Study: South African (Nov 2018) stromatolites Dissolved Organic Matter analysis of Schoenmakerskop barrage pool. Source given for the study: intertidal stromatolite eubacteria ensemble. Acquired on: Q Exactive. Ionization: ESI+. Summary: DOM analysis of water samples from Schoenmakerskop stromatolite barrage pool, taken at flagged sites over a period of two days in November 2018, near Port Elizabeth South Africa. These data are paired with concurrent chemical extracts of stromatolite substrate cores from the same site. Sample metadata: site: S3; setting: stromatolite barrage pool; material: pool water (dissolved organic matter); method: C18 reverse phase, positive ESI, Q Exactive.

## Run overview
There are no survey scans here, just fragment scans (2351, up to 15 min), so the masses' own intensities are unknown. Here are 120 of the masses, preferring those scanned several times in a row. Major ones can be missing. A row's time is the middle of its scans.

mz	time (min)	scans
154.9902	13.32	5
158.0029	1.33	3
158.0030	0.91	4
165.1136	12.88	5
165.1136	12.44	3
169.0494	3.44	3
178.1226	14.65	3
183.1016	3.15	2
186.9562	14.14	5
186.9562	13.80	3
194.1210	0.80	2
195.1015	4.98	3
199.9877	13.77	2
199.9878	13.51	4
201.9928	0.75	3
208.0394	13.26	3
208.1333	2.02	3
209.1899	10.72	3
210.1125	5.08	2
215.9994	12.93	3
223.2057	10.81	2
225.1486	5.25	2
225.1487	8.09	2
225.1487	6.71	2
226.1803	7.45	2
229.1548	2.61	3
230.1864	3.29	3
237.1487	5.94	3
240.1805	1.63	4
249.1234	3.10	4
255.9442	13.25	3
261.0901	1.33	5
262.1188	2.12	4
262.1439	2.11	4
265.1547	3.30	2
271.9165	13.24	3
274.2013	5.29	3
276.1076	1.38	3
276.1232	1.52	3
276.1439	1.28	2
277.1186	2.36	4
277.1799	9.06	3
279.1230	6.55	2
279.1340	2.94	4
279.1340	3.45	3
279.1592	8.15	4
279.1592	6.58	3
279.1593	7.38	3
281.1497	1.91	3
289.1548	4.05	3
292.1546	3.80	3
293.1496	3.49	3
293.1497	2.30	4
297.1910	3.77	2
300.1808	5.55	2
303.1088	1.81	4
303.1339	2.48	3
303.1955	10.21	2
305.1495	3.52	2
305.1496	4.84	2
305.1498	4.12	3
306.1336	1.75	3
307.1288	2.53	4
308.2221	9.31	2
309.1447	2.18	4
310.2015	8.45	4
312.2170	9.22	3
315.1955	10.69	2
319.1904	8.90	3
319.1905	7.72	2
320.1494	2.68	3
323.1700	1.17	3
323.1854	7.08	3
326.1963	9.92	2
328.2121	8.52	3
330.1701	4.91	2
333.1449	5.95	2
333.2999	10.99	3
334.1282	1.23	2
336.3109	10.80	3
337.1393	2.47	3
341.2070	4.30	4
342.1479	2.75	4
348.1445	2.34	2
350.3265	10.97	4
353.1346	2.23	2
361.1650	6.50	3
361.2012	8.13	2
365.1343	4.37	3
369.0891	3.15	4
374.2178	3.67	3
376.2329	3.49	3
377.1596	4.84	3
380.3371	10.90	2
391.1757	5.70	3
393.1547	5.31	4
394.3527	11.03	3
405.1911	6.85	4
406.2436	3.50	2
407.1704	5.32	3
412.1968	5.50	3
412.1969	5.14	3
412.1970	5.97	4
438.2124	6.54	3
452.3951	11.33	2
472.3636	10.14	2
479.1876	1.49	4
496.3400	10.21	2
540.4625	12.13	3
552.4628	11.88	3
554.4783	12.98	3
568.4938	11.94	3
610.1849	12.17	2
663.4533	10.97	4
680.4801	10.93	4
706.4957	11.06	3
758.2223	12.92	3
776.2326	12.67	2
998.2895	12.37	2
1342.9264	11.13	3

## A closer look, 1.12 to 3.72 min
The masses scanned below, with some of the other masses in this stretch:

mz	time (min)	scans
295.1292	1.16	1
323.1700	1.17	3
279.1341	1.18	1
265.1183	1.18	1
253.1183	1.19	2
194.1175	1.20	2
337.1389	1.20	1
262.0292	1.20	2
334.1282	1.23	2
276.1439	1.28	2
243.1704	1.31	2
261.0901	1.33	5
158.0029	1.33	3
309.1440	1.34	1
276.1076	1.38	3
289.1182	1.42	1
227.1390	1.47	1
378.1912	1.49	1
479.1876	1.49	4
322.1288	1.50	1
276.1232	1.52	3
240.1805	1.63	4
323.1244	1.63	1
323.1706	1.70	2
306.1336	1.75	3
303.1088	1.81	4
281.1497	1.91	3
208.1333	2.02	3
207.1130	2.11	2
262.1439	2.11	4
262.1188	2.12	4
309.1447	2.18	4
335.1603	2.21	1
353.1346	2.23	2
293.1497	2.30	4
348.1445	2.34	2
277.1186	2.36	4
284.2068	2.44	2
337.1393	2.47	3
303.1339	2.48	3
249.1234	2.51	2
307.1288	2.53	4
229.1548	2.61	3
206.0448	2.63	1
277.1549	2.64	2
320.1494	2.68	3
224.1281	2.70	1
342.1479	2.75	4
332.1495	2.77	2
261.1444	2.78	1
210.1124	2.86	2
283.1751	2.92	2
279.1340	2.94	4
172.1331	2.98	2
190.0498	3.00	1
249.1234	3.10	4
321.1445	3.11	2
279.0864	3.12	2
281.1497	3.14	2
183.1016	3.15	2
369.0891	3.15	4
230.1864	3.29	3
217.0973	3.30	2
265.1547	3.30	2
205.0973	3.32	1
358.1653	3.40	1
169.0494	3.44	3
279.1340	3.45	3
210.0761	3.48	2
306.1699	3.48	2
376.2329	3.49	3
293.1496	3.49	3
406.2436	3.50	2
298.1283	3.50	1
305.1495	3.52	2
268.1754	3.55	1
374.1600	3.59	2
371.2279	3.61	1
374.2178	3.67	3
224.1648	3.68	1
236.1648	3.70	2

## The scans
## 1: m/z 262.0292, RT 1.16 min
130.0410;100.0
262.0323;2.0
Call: [M+H]+ of C8H8FN3O4S; best candidate, uncertain: Emtricitabine carboxylic acid, Nc1nc(=O)n(C2CSC(C(=O)O)O2)cc1F. (p = 0.57).
Chance of each structure for C8H8FN3O4S [M+H]+: Emtricitabine carboxylic acid, Nc1nc(=O)n(C2CSC(C(=O)O)O2)cc1F, p=0.57; not listed, p=0.43
Fragment ions: 130.0410 C4H5FN3O+

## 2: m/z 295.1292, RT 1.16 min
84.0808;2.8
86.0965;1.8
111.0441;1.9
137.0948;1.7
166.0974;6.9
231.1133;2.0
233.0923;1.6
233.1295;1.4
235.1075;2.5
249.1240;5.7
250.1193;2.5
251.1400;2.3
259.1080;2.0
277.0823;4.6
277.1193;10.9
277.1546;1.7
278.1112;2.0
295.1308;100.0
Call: Precursor loses H2O to 277.1193, CO2 to 251.1400, CH2O2 to 249.1240, C2H4O2 to 235.1075. Small ions: 166.0974 C8H12N3O+, 111.0441 C6H7O2+, 86.0965 C5H12N+, 84.0808 C5H10N+. Commonly read as 86.0965 (leucine or isoleucine immonium), 84.0808 (lysine or pipecolate immonium), though other structures fit.

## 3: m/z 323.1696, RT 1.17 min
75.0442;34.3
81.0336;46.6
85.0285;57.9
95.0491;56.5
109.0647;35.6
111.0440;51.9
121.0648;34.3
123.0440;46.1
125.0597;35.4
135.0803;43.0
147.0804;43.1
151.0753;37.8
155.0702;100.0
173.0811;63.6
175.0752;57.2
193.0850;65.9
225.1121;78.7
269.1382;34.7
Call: Precursor loses 3 H2O to 269.1382. Small ions: 173.0811 C8H13O4+, 123.0440 C7H7O2+, 121.0648 C8H9O+, 111.0440 C6H7O2+, 109.0647 C7H9O+, 95.0491 C6H7O+, 85.0285 C4H5O2+, 81.0336 C5H5O+, 75.0442 C3H7O2+.

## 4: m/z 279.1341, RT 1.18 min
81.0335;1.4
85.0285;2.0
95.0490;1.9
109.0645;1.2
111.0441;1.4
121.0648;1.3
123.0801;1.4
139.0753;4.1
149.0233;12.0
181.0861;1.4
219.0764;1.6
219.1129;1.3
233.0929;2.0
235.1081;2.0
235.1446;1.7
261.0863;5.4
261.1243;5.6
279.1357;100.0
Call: Precursor loses H2O to 261.1243, CO2 to 235.1446, C2H6O to 233.0929, C2H4O2 to 219.1129. Small ions: 121.0648 C8H9O+, 111.0441 C6H7O2+, 109.0645 C7H9O+, 95.0490 C6H7O+, 85.0285 C4H5O2+, 81.0335 C5H5O+.

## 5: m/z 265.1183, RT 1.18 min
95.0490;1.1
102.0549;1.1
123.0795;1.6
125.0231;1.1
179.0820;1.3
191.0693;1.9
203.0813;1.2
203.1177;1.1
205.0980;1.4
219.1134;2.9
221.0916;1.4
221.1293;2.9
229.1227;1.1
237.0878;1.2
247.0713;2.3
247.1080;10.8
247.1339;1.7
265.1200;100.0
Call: Tentative formulas, best first: C13H17N2O4+, score 0.93. The first would be C13H16N2O4 as [M+H]+. Assuming C13H17N2O4+: assigned product ions: 247.1080 C13H15N2O3+, 237.0878 C11H13N2O4+, 221.1293 C12H17N2O2+, 221.0916 C11H13N2O3+, 219.1134 C12H15N2O2+, 205.0980 C11H13N2O2+, 203.1177 C12H15N2O+, 203.0813 C11H11N2O2+, 191.0693 C11H11O3+, 179.0820 C9H11N2O2+, 125.0231 C6H5O3+, 102.0549 C4H8NO2+, 95.0490 C6H7O+. Precursor loses H2O to 247.1080, CO2 to 221.1293, CH2O2 to 219.1134, C2H4O2 to 205.0980.

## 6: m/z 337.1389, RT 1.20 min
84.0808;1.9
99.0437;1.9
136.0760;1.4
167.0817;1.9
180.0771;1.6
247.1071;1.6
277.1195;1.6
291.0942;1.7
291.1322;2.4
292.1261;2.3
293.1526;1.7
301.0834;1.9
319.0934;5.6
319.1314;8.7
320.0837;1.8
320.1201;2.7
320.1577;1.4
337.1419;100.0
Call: Precursor loses CH2O2 to 291.1322. Small ions: 167.0817 C8H11N2O2+, 136.0760 C8H10NO+, 99.0437 C5H7O2+, 84.0808 C5H10N+. Commonly read as 136.0760 (tyrosine immonium), 84.0808 (lysine or pipecolate immonium), though other structures fit.

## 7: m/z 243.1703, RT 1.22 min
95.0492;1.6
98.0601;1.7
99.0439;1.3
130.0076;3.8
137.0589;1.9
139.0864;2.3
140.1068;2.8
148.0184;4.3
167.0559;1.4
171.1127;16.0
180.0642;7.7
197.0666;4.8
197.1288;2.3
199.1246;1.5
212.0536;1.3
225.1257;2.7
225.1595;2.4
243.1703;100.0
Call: Composition C12H23N2O3+; not identified further. A better scan would help confirm this. (p = 0.93).
Fragment ions: 243.1703 C12H23N2O3+ precursor; 225.1595 C12H21N2O2+ loss of H2O; 197.1288 C10H17N2O2+ loss of C2H6O; 171.1127 C8H15N2O2+ loss of C4H8O; 140.1068 C8H14NO+; 139.0864 C7H11N2O+; 99.0439 C5H7O2+; 98.0601 C5H8NO+; 95.0492 C6H7O+

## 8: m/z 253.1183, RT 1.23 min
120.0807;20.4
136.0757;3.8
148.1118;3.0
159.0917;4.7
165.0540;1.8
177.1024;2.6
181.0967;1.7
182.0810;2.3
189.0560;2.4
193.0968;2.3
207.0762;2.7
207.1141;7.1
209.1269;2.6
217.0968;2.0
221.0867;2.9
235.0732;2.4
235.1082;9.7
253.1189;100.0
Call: Ion C12H17N2O4+, likely [M+H]+ of C12H16N2O4; structure open. (p = 0.79).
Fragment ions: 253.1189 C12H17N2O4+ precursor; 235.1082 C12H15N2O3+ loss of H2O; 217.0968 C12H13N2O2+ loss of 2 H2O; 207.0762 C10H11N2O3+ loss of C2H6O; 193.0968 C10H13N2O2+ loss of C2H4O2; 182.0810 C9H12NO3+ loss of C3H5NO; 181.0967 C9H13N2O2+ loss of C3H4O2; 177.1024 C10H13N2O+ loss of C2H4O3; 165.0540 C9H9O3+ loss of C3H8N2O; 159.0917 C10H11N2+ loss of C2H6O4; 148.1118 C10H14N+; 136.0757 C8H10NO+; 120.0807 C8H10N+

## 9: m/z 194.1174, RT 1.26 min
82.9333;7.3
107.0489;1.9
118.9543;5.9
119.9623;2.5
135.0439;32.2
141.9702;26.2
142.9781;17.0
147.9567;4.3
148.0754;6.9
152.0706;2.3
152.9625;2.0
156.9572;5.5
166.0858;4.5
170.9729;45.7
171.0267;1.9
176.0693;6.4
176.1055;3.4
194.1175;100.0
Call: Composition C11H16NO2+; not identified further. A better scan would help confirm this.

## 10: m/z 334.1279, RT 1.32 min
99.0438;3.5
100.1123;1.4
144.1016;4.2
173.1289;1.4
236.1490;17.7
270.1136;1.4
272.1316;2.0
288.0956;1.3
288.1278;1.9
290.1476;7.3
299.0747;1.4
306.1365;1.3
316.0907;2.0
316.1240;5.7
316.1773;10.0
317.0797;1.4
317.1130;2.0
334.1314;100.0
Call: Small ions: 173.1289 C8H17N2O2+, 144.1016 C7H14NO2+, 100.1123 C6H14N+, 99.0438 C5H7O2+.

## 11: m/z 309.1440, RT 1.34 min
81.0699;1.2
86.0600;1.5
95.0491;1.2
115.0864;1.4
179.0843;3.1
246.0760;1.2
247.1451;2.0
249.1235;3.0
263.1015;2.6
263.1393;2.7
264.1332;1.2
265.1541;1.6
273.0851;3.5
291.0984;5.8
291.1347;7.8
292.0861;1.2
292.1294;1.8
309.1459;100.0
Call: Ion C15H21N2O5+, likely [M+H]+ of C15H20N2O5; structure open. A better scan would help confirm this. (p = 0.73).
Fragment ions: 309.1459 C15H21N2O5+ precursor; 291.1347 C15H19N2O4+ loss of H2O; 265.1541 C14H21N2O3+ loss of CO2; 263.1393 C14H19N2O3+ loss of CH2O2; 263.1015 C13H15N2O4+ loss of C2H6O; 249.1235 C13H17N2O3+ loss of C2H4O2; 246.0760 C13H12NO4+; 115.0864 C5H11N2O+; 95.0491 C6H7O+; 86.0600 C4H8NO+; 81.0699 C6H9+

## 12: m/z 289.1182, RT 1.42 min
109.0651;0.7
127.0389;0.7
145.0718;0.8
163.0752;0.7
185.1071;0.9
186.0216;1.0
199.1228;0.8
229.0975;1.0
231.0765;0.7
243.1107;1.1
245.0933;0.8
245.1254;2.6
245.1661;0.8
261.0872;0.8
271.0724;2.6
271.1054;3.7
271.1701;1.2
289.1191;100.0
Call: Ion C15H17N2O4+, likely [M+H]+ of C15H16N2O4; structure open.

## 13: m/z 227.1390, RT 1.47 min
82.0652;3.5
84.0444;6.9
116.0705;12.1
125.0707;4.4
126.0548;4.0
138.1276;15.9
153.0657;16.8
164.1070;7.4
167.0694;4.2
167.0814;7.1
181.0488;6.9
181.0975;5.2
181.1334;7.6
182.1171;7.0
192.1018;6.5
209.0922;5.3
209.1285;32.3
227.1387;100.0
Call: Ion C11H19N2O3+, likely [M+H]+ of C11H18N2O3; structure open. (p = 0.77).
Fragment ions: 227.1387 C11H19N2O3+ precursor; 209.1285 C11H17N2O2+ loss of H2O; 192.1018 C11H14NO2+ loss of H2O + NH3; 182.1171 C10H16NO2+ loss of CH3NO; 181.1334 C10H17N2O+ loss of CH2O2; 181.0975 C9H13N2O2+ loss of C2H6O; 167.0814 C8H11N2O2+ loss of C3H8O; 167.0694 C9H11O3+ loss of C2H8N2; 164.1070 C10H14NO+ loss of CH5NO2; 153.0657 C7H9N2O2+ loss of C4H10O; 138.1276 C9H16N+ loss of C2H3NO3; 126.0548 C6H8NO2+; 125.0707 C6H9N2O+; 116.0705 C5H10NO2+; 84.0444 C4H6NO+; 82.0652 C5H8N+

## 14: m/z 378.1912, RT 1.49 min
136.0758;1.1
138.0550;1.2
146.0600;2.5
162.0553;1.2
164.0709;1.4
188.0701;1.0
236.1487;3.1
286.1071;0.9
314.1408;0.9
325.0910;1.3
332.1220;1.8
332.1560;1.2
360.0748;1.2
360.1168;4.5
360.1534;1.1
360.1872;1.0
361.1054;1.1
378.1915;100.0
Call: Tentative composition C20H28NO6+. A better scan would help confirm this.

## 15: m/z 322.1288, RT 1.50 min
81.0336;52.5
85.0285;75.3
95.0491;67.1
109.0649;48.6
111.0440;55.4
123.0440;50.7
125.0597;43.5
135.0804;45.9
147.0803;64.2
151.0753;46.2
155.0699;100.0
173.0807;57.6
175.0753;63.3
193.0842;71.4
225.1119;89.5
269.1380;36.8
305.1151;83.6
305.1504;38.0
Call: Tentative composition C16H20NO6+. The call may need more than this one scan. (p = 0.61).
Fragment ions: 225.1119 C12H17O4+ loss of C4H3NO2; 175.0753 C11H11O2+; 173.0807 C8H13O4+; 155.0699 C8H11O3+; 151.0753 C9H11O2+; 147.0803 C10H11O+; 135.0804 C9H11O+; 125.0597 C7H9O2+; 123.0440 C7H7O2+; 111.0440 C6H7O2+; 109.0649 C7H9O+; 95.0491 C6H7O+; 85.0285 C4H5O2+; 81.0336 C5H5O+

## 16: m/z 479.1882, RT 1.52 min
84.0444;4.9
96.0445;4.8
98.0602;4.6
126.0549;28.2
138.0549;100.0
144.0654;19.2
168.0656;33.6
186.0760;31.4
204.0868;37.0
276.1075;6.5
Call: [M+H-H2O]+ of C19H32N2O13; probably (NAG)(NAM)-None, CC(=O)NC1C(OC2C(CO)OC(O)C(NC(C)=O)C2OC(C)C(=O)O)OC(CO)C(O)C1O or a near isomer. (p = 0.82).
Chance of each structure: (NAG)(NAM)-None, CC(=O)NC1C(OC2C(CO)OC(O)C(NC(C)=O)C2OC(C)C(=O)O)OC(CO)C(O)C1O as [M+H-H2O]+, p=0.48; (NAG)(anNAM)-None, CC(=O)NC1C(OC2C3COC(O3)C(NC(C)=O)C2OC(C)C(=O)O)OC(CO)C(O)C1O as [M+H]+, p=0.07; beta-MurNAc-(1->4)-GlcpNAc, CC(=O)NC1C(O)OC(CO)C(OC2OC(CO)C(O)C(OC(C)C(=O)O)C2NC(C)=O)C1O as [M+H-H2O]+, p=0.07; CC(=O)NC1C(OC(=O)C(C)OC2C(O)C(CO)OC(O)C2NC(C)=O)OC(CO)C(O)C1O as [M+H-H2O]+, p=0.03; not listed, p=0.35
Fragment ions: 276.1075 C11H18NO7+; 204.0868 C8H14NO5+; 186.0760 C8H12NO4+; 168.0656 C8H10NO3+; 144.0654 C6H10NO3+; 138.0549 C7H8NO2+; 126.0549 C6H8NO2+; 98.0602 C5H8NO+; 96.0445 C5H6NO+; 84.0444 C4H6NO+

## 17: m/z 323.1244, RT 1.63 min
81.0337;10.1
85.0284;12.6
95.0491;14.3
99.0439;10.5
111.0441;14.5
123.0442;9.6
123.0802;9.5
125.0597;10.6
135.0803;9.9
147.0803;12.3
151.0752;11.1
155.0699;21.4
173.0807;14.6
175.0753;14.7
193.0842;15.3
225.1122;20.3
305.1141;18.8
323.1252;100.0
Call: Composition C15H19N2O6+; not identified further. A better scan would help confirm this. (p = 0.92).
Fragment ions: 323.1252 C15H19N2O6+ precursor; 305.1141 C15H17N2O5+ loss of H2O; 225.1122 C12H17O4+ loss of C3H2N2O2; 175.0753 C11H11O2+; 173.0807 C8H13O4+; 155.0699 C8H11O3+; 151.0752 C9H11O2+; 147.0803 C10H11O+; 135.0803 C9H11O+; 125.0597 C7H9O2+; 123.0442 C7H7O2+; 111.0441 C6H7O2+; 99.0439 C5H7O2+; 95.0491 C6H7O+; 85.0284 C4H5O2+; 81.0337 C5H5O+

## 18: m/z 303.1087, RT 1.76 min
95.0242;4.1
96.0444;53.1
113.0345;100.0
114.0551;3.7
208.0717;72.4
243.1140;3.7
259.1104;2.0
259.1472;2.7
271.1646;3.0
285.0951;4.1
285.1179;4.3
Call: C14H15N4O4+ fits the precursor's mass; [M+H]+ of C14H14N4O4. Structure not assigned.
Fragment ions: 208.0717 C9H10N3O3+ loss of C5H5NO; 113.0345 C4H5N2O2+; 96.0444 C5H6NO+; 95.0242 C4H3N2O+

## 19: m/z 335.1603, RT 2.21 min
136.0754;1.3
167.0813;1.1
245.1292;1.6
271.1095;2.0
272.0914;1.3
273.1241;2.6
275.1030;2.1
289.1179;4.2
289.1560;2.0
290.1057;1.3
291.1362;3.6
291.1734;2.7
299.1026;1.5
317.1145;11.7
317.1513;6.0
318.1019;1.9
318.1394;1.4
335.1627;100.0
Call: Precursor loses C2H6O to 289.1179. Small ions: 167.0813 C8H11N2O2+, 136.0754 C8H10NO+.

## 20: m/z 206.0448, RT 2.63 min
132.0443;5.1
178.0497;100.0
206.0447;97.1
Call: Ion C10H8NO4+, likely [M+H]+ of C10H7NO4; structure open. (p = 0.98).
Chance of each structure for C10H7NO4 [M+H]+: xanthurenic acid, O=C(O)c1cc(O)c2cccc(O)c2n1, p=0.26; not listed, p=0.74
Fragment ions: 206.0447 C10H8NO4+ precursor; 178.0497 C9H8NO3+ loss of CO; 132.0443 C8H6NO+ loss of C2H2O3

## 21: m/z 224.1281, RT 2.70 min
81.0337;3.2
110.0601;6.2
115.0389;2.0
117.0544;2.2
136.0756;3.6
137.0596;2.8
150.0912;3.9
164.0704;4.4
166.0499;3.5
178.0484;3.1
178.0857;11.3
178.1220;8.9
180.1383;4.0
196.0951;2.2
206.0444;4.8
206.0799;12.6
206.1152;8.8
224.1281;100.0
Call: Composition C12H18NO3+; not identified further. (p = 0.99).
Fragment ions: 224.1281 C12H18NO3+ precursor; 180.1383 C11H18NO+ loss of CO2; 178.1220 C11H16NO+ loss of CH2O2; 178.0857 C10H12NO2+ loss of C2H6O; 166.0499 C8H8NO3+ loss of C4H10; 164.0704 C9H10NO2+ loss of C3H8O; 150.0912 C9H12NO+ loss of C3H6O2; 137.0596 C8H9O2+ loss of C4H9NO; 136.0756 C8H10NO+ loss of C4H8O2; 117.0544 C5H9O3+; 115.0389 C5H7O3+; 110.0601 C6H8NO+; 81.0337 C5H5O+

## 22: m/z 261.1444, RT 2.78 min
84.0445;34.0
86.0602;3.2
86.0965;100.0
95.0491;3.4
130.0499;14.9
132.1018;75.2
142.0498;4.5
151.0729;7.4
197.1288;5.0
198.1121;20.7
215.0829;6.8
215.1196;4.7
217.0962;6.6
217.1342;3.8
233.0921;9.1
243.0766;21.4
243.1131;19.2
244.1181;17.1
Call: Ion C11H21N2O5+, likely [M+H]+ of C11H20N2O5; structure open. (p = 0.98).
Fragment ions: 244.1181 C11H18NO5+ loss of NH3; 198.1121 C10H16NO3+ loss of CH5NO2; 197.1288 C10H17N2O2+ loss of CH2O2 + H2O; 142.0498 C6H8NO3+; 132.1018 C6H14NO2+; 130.0499 C5H8NO3+; 86.0965 C5H12N+; 84.0445 C4H6NO+

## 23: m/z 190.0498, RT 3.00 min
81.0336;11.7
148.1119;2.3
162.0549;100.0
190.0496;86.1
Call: Ion C10H8NO3+, likely [M+H]+ of C10H7NO3; structure open. (p = 0.91).
Chance of each structure for C10H7NO3 [M+H]+: Kynurenic acid, O=C(O)c1cc(=O)c2ccccc2[nH]1, p=0.43; (8-hydroxyquinolin-2-yl) formate, O=COc1ccc2cccc(O)c2n1, p=0.06; not listed, p=0.51
Fragment ions: 190.0496 C10H8NO3+ precursor; 162.0549 C9H8NO2+ loss of CO; 81.0336 C5H5O+

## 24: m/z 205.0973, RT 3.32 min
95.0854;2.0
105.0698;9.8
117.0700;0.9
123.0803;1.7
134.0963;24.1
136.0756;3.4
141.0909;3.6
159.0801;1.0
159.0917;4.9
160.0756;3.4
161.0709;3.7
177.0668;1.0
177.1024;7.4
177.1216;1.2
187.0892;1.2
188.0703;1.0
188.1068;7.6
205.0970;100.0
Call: Composition C11H13N2O2+; not identified further. (p = 1.00).
Fragment ions: 205.0970 C11H13N2O2+ precursor; 177.1024 C10H13N2O+ loss of CO; 161.0709 C9H9N2O+ loss of C2H4O; 160.0756 C10H10NO+ loss of CH3NO; 159.0917 C10H11N2+ loss of CH2O2; 136.0756 C8H10NO+ loss of C3H3NO; 134.0963 C9H12N+ loss of C2HNO2; 105.0698 C8H9+; 95.0854 C7H11+

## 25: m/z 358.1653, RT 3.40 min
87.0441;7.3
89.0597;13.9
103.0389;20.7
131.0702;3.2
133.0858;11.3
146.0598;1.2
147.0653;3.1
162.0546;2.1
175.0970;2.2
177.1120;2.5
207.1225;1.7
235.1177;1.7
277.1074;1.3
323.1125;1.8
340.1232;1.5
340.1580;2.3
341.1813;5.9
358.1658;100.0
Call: Precursor ion composition C20H24NO5+; no structure assigned.
Fragment ions: 358.1658 C20H24NO5+ precursor; 277.1074 C15H17O5+ loss of C5H7N; 175.0970 C8H15O4+; 162.0546 C9H8NO2+; 147.0653 C6H11O4+; 146.0598 C9H8NO+; 131.0702 C6H11O3+; 103.0389 C4H7O3+; 87.0441 C4H7O2+

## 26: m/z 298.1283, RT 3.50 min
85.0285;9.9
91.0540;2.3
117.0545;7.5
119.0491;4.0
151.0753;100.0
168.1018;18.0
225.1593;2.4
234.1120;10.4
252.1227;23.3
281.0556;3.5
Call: Composition C14H20NO6+; not identified further. (p = 1.00).
Fragment ions: 252.1227 C13H18NO4+ loss of CH2O2; 234.1120 C13H16NO3+ loss of CH2O2 + H2O; 168.1018 C9H14NO2+; 151.0753 C9H11O2+; 117.0545 C5H9O3+; 85.0285 C4H5O2+

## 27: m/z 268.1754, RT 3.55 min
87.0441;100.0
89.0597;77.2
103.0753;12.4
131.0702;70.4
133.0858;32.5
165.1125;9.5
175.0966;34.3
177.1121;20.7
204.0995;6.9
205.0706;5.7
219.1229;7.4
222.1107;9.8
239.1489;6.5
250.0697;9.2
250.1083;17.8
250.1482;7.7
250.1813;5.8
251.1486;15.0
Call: Tentative formulas, best first: C11H26NO6+, score 0.89. The first would be C11H22O6 as [M+NH4]+. Assuming C11H26NO6+: assigned product ions: 251.1486 C11H23O6+, 239.1489 C10H23O6+, 219.1229 C10H19O5+, 177.1121 C8H17O4+, 175.0966 C8H15O4+, 165.1125 C7H17O4+, 131.0702 C6H11O3+, 103.0753 C5H11O2+, 89.0597 C4H9O2+, 87.0441 C4H7O2+. Precursor loses NH3 to 251.1486, C3H9NO2 to 177.1121.

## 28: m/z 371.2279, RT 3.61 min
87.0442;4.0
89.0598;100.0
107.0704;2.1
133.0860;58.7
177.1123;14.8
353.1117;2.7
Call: [M+H]+ of C16H34O9: Octaethylene glycol, OCCOCCOCCOCCOCCOCCOCCOCCO. (p = 0.92). Class: Organooxygen compounds.
Chance of each structure for C16H34O9 [M+H]+: Octaethylene glycol, OCCOCCOCCOCCOCCOCCOCCOCCO, p=0.92; not listed, p=0.08
Fragment ions: 177.1123 C8H17O4+ (*CCOCCOCCOCCO); 89.0598 C4H9O2+ (*CCOCCO); 87.0442 C4H7O2+

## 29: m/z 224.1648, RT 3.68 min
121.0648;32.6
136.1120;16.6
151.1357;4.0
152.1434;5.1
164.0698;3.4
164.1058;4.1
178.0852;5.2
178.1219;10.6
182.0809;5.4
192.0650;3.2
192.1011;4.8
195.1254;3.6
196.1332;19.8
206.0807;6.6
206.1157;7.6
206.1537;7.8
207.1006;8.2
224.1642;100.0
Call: Ion C13H22NO2+, likely [M+H]+ of C13H21NO2; structure open. (p = 0.84).
Fragment ions: 224.1642 C13H22NO2+ precursor; 206.1537 C13H20NO+ loss of H2O; 196.1332 C11H18NO2+ loss of C2H4; 195.1254 C11H17NO2+•; 178.1219 C11H16NO+ loss of C2H6O; 152.1434 C10H18N+ loss of C3H4O2; 136.1120 C9H14N+ loss of C4H8O2; 121.0648 C8H9O+

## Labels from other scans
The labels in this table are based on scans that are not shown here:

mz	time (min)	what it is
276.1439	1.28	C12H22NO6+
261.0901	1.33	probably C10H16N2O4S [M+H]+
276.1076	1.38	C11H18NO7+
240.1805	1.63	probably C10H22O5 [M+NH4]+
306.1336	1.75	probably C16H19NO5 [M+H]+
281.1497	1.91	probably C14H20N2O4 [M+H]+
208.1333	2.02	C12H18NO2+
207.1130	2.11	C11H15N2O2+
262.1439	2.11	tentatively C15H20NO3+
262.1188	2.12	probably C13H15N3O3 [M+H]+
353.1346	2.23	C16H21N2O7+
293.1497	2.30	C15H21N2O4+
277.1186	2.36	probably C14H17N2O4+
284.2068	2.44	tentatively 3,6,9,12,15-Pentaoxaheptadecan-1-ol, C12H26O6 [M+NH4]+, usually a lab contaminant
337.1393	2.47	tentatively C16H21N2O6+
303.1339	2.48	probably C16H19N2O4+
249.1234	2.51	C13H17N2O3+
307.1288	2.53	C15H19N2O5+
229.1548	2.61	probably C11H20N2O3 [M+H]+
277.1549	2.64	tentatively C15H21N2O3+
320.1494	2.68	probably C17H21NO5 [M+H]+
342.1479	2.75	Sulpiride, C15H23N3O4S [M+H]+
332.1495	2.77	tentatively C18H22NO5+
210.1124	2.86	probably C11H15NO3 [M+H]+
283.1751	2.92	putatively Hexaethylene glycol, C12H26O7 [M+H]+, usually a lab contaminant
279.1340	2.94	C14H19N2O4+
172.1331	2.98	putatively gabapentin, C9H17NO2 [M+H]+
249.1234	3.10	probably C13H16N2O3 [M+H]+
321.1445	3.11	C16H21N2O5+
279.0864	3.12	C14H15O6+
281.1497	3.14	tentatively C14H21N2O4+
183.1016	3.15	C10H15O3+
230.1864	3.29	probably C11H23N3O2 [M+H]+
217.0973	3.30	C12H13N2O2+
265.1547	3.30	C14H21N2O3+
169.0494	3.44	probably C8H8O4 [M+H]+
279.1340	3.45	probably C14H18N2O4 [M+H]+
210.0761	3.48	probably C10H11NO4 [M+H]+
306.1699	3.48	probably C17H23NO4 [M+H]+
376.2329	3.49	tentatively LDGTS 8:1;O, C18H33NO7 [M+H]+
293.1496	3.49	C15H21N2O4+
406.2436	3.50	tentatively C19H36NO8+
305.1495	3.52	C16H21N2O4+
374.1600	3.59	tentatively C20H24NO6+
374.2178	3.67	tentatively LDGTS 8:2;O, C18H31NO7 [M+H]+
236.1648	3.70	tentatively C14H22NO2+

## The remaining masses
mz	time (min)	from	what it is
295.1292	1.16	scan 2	not assigned
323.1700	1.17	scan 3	not assigned
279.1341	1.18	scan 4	not assigned
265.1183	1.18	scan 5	not assigned
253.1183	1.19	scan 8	probably C12H16N2O4 [M+H]+
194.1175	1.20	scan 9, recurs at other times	probably C11H16NO2+ (perhaps background, or a peak's tail)
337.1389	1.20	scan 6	not assigned
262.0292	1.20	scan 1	tentatively Emtricitabine carboxylic acid, C8H8FN3O4S [M+H]+
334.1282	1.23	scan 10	not assigned
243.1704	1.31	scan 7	probably C12H23N2O3+
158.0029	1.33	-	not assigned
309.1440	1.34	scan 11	probably C15H20N2O5 [M+H]+
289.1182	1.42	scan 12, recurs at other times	probably C15H16N2O4 [M+H]+ (perhaps background, or a peak's tail)
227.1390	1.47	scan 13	probably C11H18N2O3 [M+H]+
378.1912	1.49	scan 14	tentatively C20H28NO6+
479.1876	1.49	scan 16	likely (NAG)(NAM)-None or an isomer, C19H32N2O13 [M+H-H2O]+
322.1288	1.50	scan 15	tentatively C16H20NO6+
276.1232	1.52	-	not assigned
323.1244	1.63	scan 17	probably C15H19N2O6+
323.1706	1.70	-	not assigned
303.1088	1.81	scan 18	probably C14H14N4O4 [M+H]+
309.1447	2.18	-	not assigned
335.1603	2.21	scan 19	not assigned
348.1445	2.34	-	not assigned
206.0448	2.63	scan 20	probably C10H7NO4 [M+H]+
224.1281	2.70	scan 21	C12H18NO3+
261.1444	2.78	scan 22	probably C11H20N2O5 [M+H]+
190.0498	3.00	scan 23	probably C10H7NO3 [M+H]+
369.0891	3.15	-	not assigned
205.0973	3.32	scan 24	C11H13N2O2+
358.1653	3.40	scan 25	C20H24NO5+
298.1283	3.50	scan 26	C14H20NO6+
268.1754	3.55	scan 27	not assigned
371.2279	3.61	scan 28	Octaethylene glycol, C16H34O9 [M+H]+, usually a lab contaminant
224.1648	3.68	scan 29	probably C13H21NO2 [M+H]+